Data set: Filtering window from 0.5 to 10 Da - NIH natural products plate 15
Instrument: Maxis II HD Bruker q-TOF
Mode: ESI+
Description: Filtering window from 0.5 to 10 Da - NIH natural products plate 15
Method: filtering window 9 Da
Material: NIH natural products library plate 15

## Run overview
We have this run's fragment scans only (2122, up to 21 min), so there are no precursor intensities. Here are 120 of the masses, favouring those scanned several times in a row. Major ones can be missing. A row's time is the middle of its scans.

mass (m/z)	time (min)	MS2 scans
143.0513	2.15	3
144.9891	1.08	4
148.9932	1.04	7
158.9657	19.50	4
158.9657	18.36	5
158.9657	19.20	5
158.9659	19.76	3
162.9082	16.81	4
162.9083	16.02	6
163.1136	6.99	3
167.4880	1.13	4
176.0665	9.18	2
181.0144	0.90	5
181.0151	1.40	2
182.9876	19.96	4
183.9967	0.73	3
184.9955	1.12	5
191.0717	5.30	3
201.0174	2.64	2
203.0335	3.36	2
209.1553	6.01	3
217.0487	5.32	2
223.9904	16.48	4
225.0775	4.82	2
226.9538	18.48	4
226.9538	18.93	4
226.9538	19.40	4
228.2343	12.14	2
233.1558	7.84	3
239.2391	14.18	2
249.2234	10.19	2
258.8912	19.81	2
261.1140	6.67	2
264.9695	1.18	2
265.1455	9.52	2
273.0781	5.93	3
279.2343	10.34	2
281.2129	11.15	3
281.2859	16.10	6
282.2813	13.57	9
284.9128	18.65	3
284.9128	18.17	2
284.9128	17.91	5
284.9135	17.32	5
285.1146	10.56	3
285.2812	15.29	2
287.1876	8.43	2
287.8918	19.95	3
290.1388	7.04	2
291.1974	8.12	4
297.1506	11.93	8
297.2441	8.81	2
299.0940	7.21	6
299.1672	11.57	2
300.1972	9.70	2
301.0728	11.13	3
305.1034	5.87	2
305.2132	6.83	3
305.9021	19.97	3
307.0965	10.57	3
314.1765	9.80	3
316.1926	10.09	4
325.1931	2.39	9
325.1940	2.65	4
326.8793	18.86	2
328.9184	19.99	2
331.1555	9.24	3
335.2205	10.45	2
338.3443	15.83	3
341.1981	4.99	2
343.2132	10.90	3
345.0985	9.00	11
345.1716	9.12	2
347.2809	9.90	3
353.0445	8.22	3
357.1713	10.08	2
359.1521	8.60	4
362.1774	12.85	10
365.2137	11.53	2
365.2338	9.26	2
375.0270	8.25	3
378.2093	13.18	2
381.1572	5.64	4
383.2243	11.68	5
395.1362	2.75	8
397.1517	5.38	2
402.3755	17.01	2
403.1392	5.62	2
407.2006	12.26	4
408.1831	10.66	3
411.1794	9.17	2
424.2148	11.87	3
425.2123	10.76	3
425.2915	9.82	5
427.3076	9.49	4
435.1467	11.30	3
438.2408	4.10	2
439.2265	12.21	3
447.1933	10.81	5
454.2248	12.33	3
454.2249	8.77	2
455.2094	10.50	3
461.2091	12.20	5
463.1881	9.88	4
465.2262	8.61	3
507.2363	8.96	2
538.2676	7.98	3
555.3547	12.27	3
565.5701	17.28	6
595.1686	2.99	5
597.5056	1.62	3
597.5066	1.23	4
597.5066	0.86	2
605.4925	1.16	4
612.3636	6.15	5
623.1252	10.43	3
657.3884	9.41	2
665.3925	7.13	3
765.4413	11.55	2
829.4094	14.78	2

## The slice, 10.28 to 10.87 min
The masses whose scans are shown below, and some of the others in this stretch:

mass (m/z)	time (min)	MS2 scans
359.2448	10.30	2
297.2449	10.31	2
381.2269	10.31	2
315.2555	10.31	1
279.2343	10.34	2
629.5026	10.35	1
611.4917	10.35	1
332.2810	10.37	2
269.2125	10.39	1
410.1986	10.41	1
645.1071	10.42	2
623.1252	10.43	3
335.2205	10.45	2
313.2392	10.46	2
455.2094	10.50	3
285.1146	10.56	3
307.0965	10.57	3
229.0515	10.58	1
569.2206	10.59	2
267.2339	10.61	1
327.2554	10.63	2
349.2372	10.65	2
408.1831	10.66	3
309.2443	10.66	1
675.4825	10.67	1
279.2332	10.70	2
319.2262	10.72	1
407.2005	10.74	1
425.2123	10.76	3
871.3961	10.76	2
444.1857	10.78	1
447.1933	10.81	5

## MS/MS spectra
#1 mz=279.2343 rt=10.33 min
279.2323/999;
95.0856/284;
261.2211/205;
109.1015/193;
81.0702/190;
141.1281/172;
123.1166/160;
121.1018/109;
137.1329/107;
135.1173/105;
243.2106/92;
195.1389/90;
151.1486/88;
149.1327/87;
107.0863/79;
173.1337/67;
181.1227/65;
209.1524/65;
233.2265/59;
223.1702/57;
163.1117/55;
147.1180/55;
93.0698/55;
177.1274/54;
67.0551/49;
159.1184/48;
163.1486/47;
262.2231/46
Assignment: Composition C18H31O2+; not identified further. Estimated probability 1.00.
Peak assignments:
- m/z 67.0551 C5H7+
- m/z 81.0702 C6H9+ (loss of C12H22O2)
- m/z 93.0698 C7H9+ (loss of C11H22O2)
- m/z 95.0856 C7H11+ (loss of C11H20O2)
- m/z 107.0863 C8H11+ (loss of C10H20O2)
- m/z 109.1015 C8H13+ (loss of C10H18O2)
- m/z 121.1018 C9H13+ (loss of C9H18O2)
- m/z 123.1166 C9H15+ (loss of C9H16O2)
- m/z 135.1173 C10H15+ (loss of C8H16O2)
- m/z 137.1329 C10H17+ (loss of C8H14O2)
- m/z 141.1281 C9H17O+ (loss of C9H14O)
- m/z 147.1180 C11H15+ (loss of C7H16O2)
- m/z 149.1327 C11H17+ (loss of C7H14O2)
- m/z 151.1486 C11H19+ (loss of C7H12O2)
- m/z 163.1117 C11H15O+ (loss of C7H16O)
- m/z 163.1486 C12H19+ (loss of C6H12O2)
- m/z 177.1274 C12H17O+ (loss of C6H14O)
- m/z 181.1227 C11H17O2+ (loss of C7H14)
- m/z 195.1389 C12H19O2+ (loss of C6H12)
- m/z 223.1702 C14H23O2+ (loss of C4H8)
- m/z 233.2265 C17H29+ (loss of CH2O2)
- m/z 243.2106 C18H27+ (loss of 2 H2O)
- m/z 261.2211 C18H29O+ (loss of H2O)
- m/z 279.2323 C18H31O2+ precursor

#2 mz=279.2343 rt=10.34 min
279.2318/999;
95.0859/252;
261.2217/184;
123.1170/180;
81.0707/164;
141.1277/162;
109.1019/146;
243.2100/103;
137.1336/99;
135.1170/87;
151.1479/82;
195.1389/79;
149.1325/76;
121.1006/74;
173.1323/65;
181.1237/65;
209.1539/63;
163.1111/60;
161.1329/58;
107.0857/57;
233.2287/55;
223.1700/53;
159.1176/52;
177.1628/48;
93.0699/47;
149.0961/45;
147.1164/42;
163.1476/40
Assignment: Likely the lipid FA 18:3 (C18H30O2, [M+H]+). Estimated probability 0.80.
Peak assignments:
- m/z 81.0707 C6H9+ (loss of C12H22O2)
- m/z 93.0699 C7H9+ (loss of C11H22O2)
- m/z 95.0859 C7H11+ (loss of C11H20O2)
- m/z 107.0857 C8H11+ (loss of C10H20O2)
- m/z 109.1019 C8H13+ (loss of C10H18O2)
- m/z 121.1006 C9H13+ (loss of C9H18O2)
- m/z 123.1170 C9H15+ (loss of C9H16O2)
- m/z 135.1170 C10H15+ (loss of C8H16O2)
- m/z 137.1336 C10H17+ (loss of C8H14O2)
- m/z 141.1277 C9H17O+ (loss of C9H14O)
- m/z 147.1164 C11H15+ (loss of C7H16O2)
- m/z 149.0961 C10H13O+ (loss of C8H18O)
- m/z 149.1325 C11H17+ (loss of C7H14O2)
- m/z 151.1479 C11H19+ (loss of C7H12O2)
- m/z 161.1329 C12H17+ (loss of C6H14O2)
- m/z 163.1111 C11H15O+ (loss of C7H16O)
- m/z 163.1476 C12H19+ (loss of C6H12O2)
- m/z 195.1389 C12H19O2+ (loss of C6H12)
- m/z 209.1539 C13H21O2+ (loss of C5H10)
- m/z 223.1700 C14H23O2+ (loss of C4H8)
- m/z 243.2100 C18H27+ (loss of 2 H2O)
- m/z 261.2217 C18H29O+ (loss of H2O)
- m/z 279.2318 C18H31O2+ precursor

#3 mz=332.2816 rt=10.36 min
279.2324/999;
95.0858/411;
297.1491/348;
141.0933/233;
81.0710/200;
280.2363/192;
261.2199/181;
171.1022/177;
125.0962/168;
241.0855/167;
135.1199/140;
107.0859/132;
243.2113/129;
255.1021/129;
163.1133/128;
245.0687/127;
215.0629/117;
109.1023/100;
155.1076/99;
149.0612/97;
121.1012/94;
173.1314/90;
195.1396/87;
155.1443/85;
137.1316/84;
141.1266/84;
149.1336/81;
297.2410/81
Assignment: C18H38NO4+; most likely C18H34O4 as [M+NH4]+. No structure assigned. Estimated probability 0.96.
Peak assignments:
- m/z 95.0858 C7H11+
- m/z 107.0859 C8H11+
- m/z 109.1023 C8H13+
- m/z 121.1012 C9H13+
- m/z 125.0962 C8H13O+
- m/z 149.1336 C11H17+
- m/z 155.1076 C9H15O2+
- m/z 171.1022 C9H15O3+
- m/z 243.2113 C18H27+
- m/z 279.2324 C18H31O2+ (loss of 2 H2O + NH3)

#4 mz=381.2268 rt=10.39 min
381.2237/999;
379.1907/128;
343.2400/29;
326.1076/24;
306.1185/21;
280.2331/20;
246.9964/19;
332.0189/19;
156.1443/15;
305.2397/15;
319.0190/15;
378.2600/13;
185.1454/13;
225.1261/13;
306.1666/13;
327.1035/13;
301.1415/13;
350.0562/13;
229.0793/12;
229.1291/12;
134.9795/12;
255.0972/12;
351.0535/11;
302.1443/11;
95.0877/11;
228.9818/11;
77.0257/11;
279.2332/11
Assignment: Best ion formula, uncertain: C19H34NaO6+. Another ion of the same compound would help confirm this.

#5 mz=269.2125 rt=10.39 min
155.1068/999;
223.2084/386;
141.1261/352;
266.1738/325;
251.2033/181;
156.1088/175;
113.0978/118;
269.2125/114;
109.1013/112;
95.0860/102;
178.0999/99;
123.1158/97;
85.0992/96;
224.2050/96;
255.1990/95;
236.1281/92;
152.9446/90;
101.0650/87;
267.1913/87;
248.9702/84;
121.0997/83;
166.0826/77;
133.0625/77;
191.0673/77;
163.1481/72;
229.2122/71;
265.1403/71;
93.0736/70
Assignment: Composition C16H29O3+; not identified further.

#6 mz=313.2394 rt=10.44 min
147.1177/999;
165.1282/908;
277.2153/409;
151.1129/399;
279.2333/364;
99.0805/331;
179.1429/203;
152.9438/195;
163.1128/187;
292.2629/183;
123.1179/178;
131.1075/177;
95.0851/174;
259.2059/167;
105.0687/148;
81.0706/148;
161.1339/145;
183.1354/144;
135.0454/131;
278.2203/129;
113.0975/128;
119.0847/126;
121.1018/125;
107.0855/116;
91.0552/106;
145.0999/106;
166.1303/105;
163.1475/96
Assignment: Composition C18H33O4+; not identified further. Estimated probability 0.99.
Peak assignments:
- m/z 81.0706 C6H9+
- m/z 91.0552 C7H7+
- m/z 95.0851 C7H11+
- m/z 99.0805 C6H11O+
- m/z 107.0855 C8H11+
- m/z 121.1018 C9H13+ (loss of C9H20O4)
- m/z 123.1179 C9H15+ (loss of C9H18O4)
- m/z 131.1075 C7H15O2+ (loss of C11H18O2)
- m/z 147.1177 C11H15+
- m/z 151.1129 C10H15O+ (loss of C8H18O3)
- m/z 163.1128 C11H15O+
- m/z 163.1475 C12H19+ (loss of C6H14O4)
- m/z 165.1282 C11H17O+ (loss of C7H16O3)
- m/z 179.1429 C12H19O+ (loss of C6H14O3)
- m/z 259.2059 C18H27O+ (loss of 3 H2O)
- m/z 277.2153 C18H29O2+ (loss of 2 H2O)

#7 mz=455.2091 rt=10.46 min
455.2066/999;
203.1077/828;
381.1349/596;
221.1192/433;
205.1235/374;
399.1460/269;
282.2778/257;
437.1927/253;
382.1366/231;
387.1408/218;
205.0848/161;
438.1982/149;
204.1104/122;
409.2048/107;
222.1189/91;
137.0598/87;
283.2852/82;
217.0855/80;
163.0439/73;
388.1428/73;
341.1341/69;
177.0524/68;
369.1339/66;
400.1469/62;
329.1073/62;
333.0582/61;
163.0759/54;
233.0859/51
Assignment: C26H31O7+; most likely C26H30O7 as [M+H]+. No structure assigned. This scan alone may not settle the call. Estimated probability 0.86.
Peak assignments:
- m/z 137.0598 C8H9O2+
- m/z 163.0759 C10H11O2+
- m/z 203.1077 C13H15O2+
- m/z 205.1235 C13H17O2+
- m/z 217.0855 C13H13O3+
- m/z 369.1339 C21H21O6+ (loss of C5H10O)
- m/z 381.1349 C22H21O6+ (loss of C4H10O)
- m/z 399.1460 C22H23O7+ (loss of C4H8)
- m/z 455.2066 C26H31O7+ precursor

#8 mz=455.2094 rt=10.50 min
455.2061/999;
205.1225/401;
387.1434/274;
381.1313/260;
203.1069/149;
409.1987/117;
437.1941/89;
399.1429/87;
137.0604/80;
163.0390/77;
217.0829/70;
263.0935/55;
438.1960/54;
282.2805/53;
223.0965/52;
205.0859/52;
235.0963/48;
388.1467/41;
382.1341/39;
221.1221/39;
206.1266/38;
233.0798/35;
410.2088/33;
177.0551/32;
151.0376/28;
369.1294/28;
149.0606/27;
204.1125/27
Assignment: C26H31O7+; most likely C26H30O7 as [M+H]+. No structure assigned. Estimated probability 0.91.
Peak assignments:
- m/z 137.0604 C8H9O2+
- m/z 149.0606 C9H9O2+
- m/z 163.0390 C9H7O3+
- m/z 177.0551 C10H9O3+
- m/z 203.1069 C13H15O2+
- m/z 205.0859 C12H13O3+
- m/z 205.1225 C13H17O2+
- m/z 223.0965 C12H15O4+
- m/z 235.0963 C13H15O4+
- m/z 387.1434 C21H23O7+ (loss of C5H8)
- m/z 399.1429 C22H23O7+ (loss of C4H8)
- m/z 455.2061 C26H31O7+ precursor

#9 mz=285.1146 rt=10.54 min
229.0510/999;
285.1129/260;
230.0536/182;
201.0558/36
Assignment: C17H17O4+; most likely C17H16O4 as [M+H]+. No structure assigned. Estimated probability 0.97.
Peak assignments:
- m/z 229.0510 C13H9O4+ (loss of C4H8)
- m/z 285.1129 C17H17O4+ precursor

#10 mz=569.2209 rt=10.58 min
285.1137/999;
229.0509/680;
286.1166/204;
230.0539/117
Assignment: Elutes with scan 9, and the two masses fit one molecule, C17H16O4, as [M+H]+ there and [2M+H]+ here. So this ion is probably C34H33O8+.
Peak assignments:
- m/z 229.0509 C13H9O4+
- m/z 285.1137 C17H17O4+

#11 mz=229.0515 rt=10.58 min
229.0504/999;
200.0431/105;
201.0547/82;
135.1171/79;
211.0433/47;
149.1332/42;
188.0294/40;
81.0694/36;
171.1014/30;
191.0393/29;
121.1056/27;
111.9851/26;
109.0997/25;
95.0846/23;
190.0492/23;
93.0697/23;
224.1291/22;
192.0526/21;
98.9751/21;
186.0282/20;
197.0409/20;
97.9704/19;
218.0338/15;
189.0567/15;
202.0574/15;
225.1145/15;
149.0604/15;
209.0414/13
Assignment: Best ion formula, uncertain: C13H9O4+. May be an in-source fragment.

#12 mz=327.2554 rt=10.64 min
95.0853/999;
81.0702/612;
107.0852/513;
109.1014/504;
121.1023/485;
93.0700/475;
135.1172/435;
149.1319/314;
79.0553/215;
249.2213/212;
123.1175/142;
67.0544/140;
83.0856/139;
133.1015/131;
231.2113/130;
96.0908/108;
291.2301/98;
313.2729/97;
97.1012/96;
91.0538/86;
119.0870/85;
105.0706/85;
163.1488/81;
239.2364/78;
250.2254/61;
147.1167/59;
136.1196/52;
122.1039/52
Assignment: C19H35O4+; most likely C19H34O4 as [M+H]+. No structure assigned. Estimated probability 0.78.
Peak assignments:
- m/z 67.0544 C5H7+
- m/z 79.0553 C6H7+
- m/z 81.0702 C6H9+
- m/z 83.0856 C6H11+
- m/z 91.0538 C7H7+
- m/z 93.0700 C7H9+
- m/z 95.0853 C7H11+
- m/z 97.1012 C7H13+
- m/z 105.0706 C8H9+
- m/z 107.0852 C8H11+
- m/z 109.1014 C8H13+
- m/z 121.1023 C9H13+
- m/z 123.1175 C9H15+
- m/z 133.1015 C10H13+
- m/z 135.1172 C10H15+ (loss of C9H20O4)
- m/z 147.1167 C11H15+
- m/z 149.1319 C11H17+ (loss of C8H18O4)
- m/z 163.1488 C12H19+ (loss of C7H16O4)
- m/z 231.2113 C17H27+
- m/z 239.2364 C16H31O+ (loss of C3H4O3)
- m/z 249.2213 C17H29O+ (loss of C2H6O3)

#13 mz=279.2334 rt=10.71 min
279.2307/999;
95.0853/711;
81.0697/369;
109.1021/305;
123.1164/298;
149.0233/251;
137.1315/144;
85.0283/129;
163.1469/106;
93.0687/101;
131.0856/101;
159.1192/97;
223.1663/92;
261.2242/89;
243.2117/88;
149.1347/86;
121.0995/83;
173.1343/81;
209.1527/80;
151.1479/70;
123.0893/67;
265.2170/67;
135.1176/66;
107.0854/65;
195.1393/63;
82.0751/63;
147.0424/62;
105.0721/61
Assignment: Composition C18H31O2+; not identified further. This scan alone may not settle the call. Estimated probability 0.98.
Peak assignments:
- m/z 81.0697 C6H9+ (loss of C12H22O2)
- m/z 85.0283 C4H5O2+ (loss of C14H26)
- m/z 95.0853 C7H11+ (loss of C11H20O2)
- m/z 107.0854 C8H11+ (loss of C10H20O2)
- m/z 109.1021 C8H13+ (loss of C10H18O2)
- m/z 123.1164 C9H15+ (loss of C9H16O2)
- m/z 131.0856 C10H11+
- m/z 135.1176 C10H15+ (loss of C8H16O2)
- m/z 151.1479 C11H19+ (loss of C7H12O2)
- m/z 195.1393 C12H19O2+ (loss of C6H12)
- m/z 243.2117 C18H27+ (loss of 2 H2O)
- m/z 265.2170 C17H29O2+ (loss of CH2)
- m/z 279.2307 C18H31O2+ precursor

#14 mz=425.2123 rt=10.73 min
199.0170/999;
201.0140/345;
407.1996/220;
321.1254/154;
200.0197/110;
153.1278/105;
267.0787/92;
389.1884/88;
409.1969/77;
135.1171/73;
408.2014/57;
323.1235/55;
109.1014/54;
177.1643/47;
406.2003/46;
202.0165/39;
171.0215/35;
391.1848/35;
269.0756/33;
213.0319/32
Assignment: C23H34ClO5+; most likely C23H33ClO5 as [M+H]+. No structure assigned. Estimated probability 0.97.
Peak assignments:
- m/z 109.1014 C8H13+
- m/z 135.1171 C10H15+
- m/z 153.1278 C10H17O+
- m/z 177.1643 C13H21+
- m/z 199.0170 C9H8ClO3+
- m/z 267.0787 C14H16ClO3+ (loss of C9H18O2)
- m/z 321.1254 C18H22ClO3+ (loss of C5H12O2)
- m/z 389.1884 C23H30ClO3+ (loss of 2 H2O)
- m/z 407.1996 C23H32ClO4+ (loss of H2O)
Ranked candidates for C23H33ClO5 [M+H]+:
- Chlorocylindrocarpol, CC(=CCc1c(O)c(Cl)c(C)c(C=O)c1O)CCC=C(C)CCC(O)C(C)(C)O 0.23
- something else 0.77

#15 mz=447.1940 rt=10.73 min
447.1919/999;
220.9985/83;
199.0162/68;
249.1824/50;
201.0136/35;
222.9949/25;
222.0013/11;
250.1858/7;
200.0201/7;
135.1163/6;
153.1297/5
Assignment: Comes out with scan 14, and together they fit one molecule, C23H33ClO5, as [M+H]+ there and [M+Na]+ here. The ion is then C23H33ClNaO5+.
Peak assignments:
- m/z 135.1163 C10H15+
- m/z 220.9985 C9H7ClNaO3+
- m/z 249.1824 C14H26NaO2+ (loss of C9H7ClO3)
- m/z 447.1919 C23H33ClNaO5+ precursor
Ranked candidates for C23H33ClO5 [M+Na]+:
- Chlorocylindrocarpol, CC(=CCc1c(O)c(Cl)c(C)c(C=O)c1O)CCC=C(C)CCC(O)C(C)(C)O 0.24
- Cc1c(Cl)c(O)c(CC2C(C)(O)CCC3C(C)(C)C(O)CCC23C)c(O)c1C=O 0.05
- something else 0.71

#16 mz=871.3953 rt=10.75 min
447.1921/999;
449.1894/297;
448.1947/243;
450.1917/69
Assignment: Appears at about the same time as scan 14, and the two masses fit one molecule, C23H33ClO5, as [M+H]+ there and [2M+Na]+ here. So this ion is probably C46H66Cl2NaO10+.

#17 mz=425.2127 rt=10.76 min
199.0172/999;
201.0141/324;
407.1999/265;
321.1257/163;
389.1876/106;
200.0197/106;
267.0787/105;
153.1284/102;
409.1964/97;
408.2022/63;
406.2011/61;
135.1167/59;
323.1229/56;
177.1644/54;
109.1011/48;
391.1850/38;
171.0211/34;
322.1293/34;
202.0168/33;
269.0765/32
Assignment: C23H34ClO5+; most likely C23H33ClO5 as [M+H]+. No structure assigned.

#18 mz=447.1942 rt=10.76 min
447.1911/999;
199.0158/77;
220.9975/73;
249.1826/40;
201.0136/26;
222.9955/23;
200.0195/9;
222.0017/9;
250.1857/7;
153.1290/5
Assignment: Comes out with scan 14, and the two masses fit one molecule, C23H33ClO5, as [M+H]+ there and [M+Na]+ here. The ion is then C23H33ClNaO5+.
Peak assignments:
- m/z 220.9975 C9H7ClNaO3+
- m/z 249.1826 C14H26NaO2+ (loss of C9H7ClO3)
- m/z 447.1911 C23H33ClNaO5+ precursor
Ranked candidates for C23H33ClO5 [M+Na]+:
- Chlorocylindrocarpol, CC(=CCc1c(O)c(Cl)c(C)c(C=O)c1O)CCC=C(C)CCC(O)C(C)(C)O 0.24
- Cc1c(Cl)c(O)c(CC2C(C)(O)CCC3C(C)(C)C(O)CCC23C)c(O)c1C=O 0.05
- something else 0.71

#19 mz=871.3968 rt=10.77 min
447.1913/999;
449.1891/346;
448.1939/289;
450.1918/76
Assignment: Elutes with scan 14, and the two masses fit one molecule, C23H33ClO5, as [M+H]+ there and [2M+Na]+ here. That would make the ion C46H66Cl2NaO10+.

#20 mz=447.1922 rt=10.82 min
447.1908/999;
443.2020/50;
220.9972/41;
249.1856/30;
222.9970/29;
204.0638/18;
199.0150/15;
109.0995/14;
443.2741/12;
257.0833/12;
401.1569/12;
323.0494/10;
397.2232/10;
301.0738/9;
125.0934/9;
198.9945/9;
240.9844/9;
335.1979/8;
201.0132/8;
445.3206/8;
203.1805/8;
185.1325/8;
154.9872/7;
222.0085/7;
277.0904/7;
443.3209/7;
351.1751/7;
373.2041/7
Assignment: Comes out with scan 14, and the two masses fit one molecule, C23H33ClO5, as [M+H]+ there and [M+Na]+ here. The ion is then C23H33ClNaO5+.

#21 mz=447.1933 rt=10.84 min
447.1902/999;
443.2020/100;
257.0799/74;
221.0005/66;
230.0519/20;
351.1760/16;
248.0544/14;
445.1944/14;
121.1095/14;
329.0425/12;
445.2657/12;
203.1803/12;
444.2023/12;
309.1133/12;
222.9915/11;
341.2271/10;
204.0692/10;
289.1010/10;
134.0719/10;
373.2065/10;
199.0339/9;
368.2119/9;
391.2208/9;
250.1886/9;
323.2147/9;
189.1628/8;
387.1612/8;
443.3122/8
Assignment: Elutes with scan 14, and the two masses fit one molecule, C23H33ClO5, as [M+H]+ there and [M+Na]+ here. That would make the ion C23H33ClNaO5+.

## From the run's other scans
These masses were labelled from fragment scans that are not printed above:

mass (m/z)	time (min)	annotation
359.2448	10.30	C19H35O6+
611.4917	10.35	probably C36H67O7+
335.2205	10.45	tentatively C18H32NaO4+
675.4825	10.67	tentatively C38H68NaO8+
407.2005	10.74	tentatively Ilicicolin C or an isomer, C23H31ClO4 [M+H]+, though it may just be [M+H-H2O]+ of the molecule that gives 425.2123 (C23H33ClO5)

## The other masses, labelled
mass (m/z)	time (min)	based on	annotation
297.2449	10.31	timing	probably [M+H-H2O]+ of the molecule that gives 332.2810 (C18H34O4)
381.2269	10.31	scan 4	tentatively C19H34NaO6+
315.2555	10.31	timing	probably [M+H]+ of the molecule that gives 332.2810 (C18H34O4)
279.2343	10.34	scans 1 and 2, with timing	likely FA 18:3, C18H30O2 [M+H]+, though it may just be [M+H-2H2O]+ of the molecule that gives 332.2810 (C18H34O4)
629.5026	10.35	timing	probably [2M+H]+ of the molecule that gives 332.2810 (C18H34O4)
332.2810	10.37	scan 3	probably C18H34O4 [M+NH4]+
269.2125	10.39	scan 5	probably C16H29O3+
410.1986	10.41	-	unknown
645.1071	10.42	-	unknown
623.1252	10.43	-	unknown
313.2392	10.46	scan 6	C18H33O4+
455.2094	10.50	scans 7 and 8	probably C26H30O7 [M+H]+
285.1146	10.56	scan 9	probably C17H16O4 [M+H]+
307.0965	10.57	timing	probably [M+Na]+ of the molecule that gives 285.1146 (C17H16O4)
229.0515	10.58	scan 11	tentatively C13H9O4+
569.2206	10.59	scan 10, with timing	probably [2M+H]+ of the molecule that gives 285.1146 (C17H16O4)
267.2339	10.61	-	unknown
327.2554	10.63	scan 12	probably C19H34O4 [M+H]+
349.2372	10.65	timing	probably [M+Na]+ of the molecule that gives 327.2554 (C19H34O4)
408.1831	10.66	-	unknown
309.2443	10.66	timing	probably [M+H-H2O]+ of the molecule that gives 327.2554 (C19H34O4)
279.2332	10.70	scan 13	probably C18H31O2+
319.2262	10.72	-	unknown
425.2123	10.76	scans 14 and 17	probably C23H33ClO5 [M+H]+
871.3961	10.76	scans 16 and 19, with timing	probably [2M+Na]+ of the molecule that gives 425.2123 (C23H33ClO5)
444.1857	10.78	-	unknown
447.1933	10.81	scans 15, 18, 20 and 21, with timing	probably [M+Na]+ of the molecule that gives 425.2123 (C23H33ClO5)

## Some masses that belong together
- At 10.37 min, 4 masses probably come from one molecule, C18H34O4: 332.2810 [M+NH4]+, 315.2555 [M+H]+, 297.2449 [M+H-H2O]+ and 629.5026 [2M+H]+.
- At 10.56 min, 3 masses probably come from one molecule, C17H16O4: 285.1146 [M+H]+, 307.0965 [M+Na]+ and 569.2206 [2M+H]+.
- At 10.63 min, 3 masses probably come from one molecule, C19H34O4: 327.2554 [M+H]+, 349.2372 [M+Na]+ and 309.2443 [M+H-H2O]+.
- At 10.76 min, 3 masses probably come from one molecule, C23H33ClO5: 425.2123 [M+H]+, 447.1933 [M+Na]+ and 871.3961 [2M+Na]+.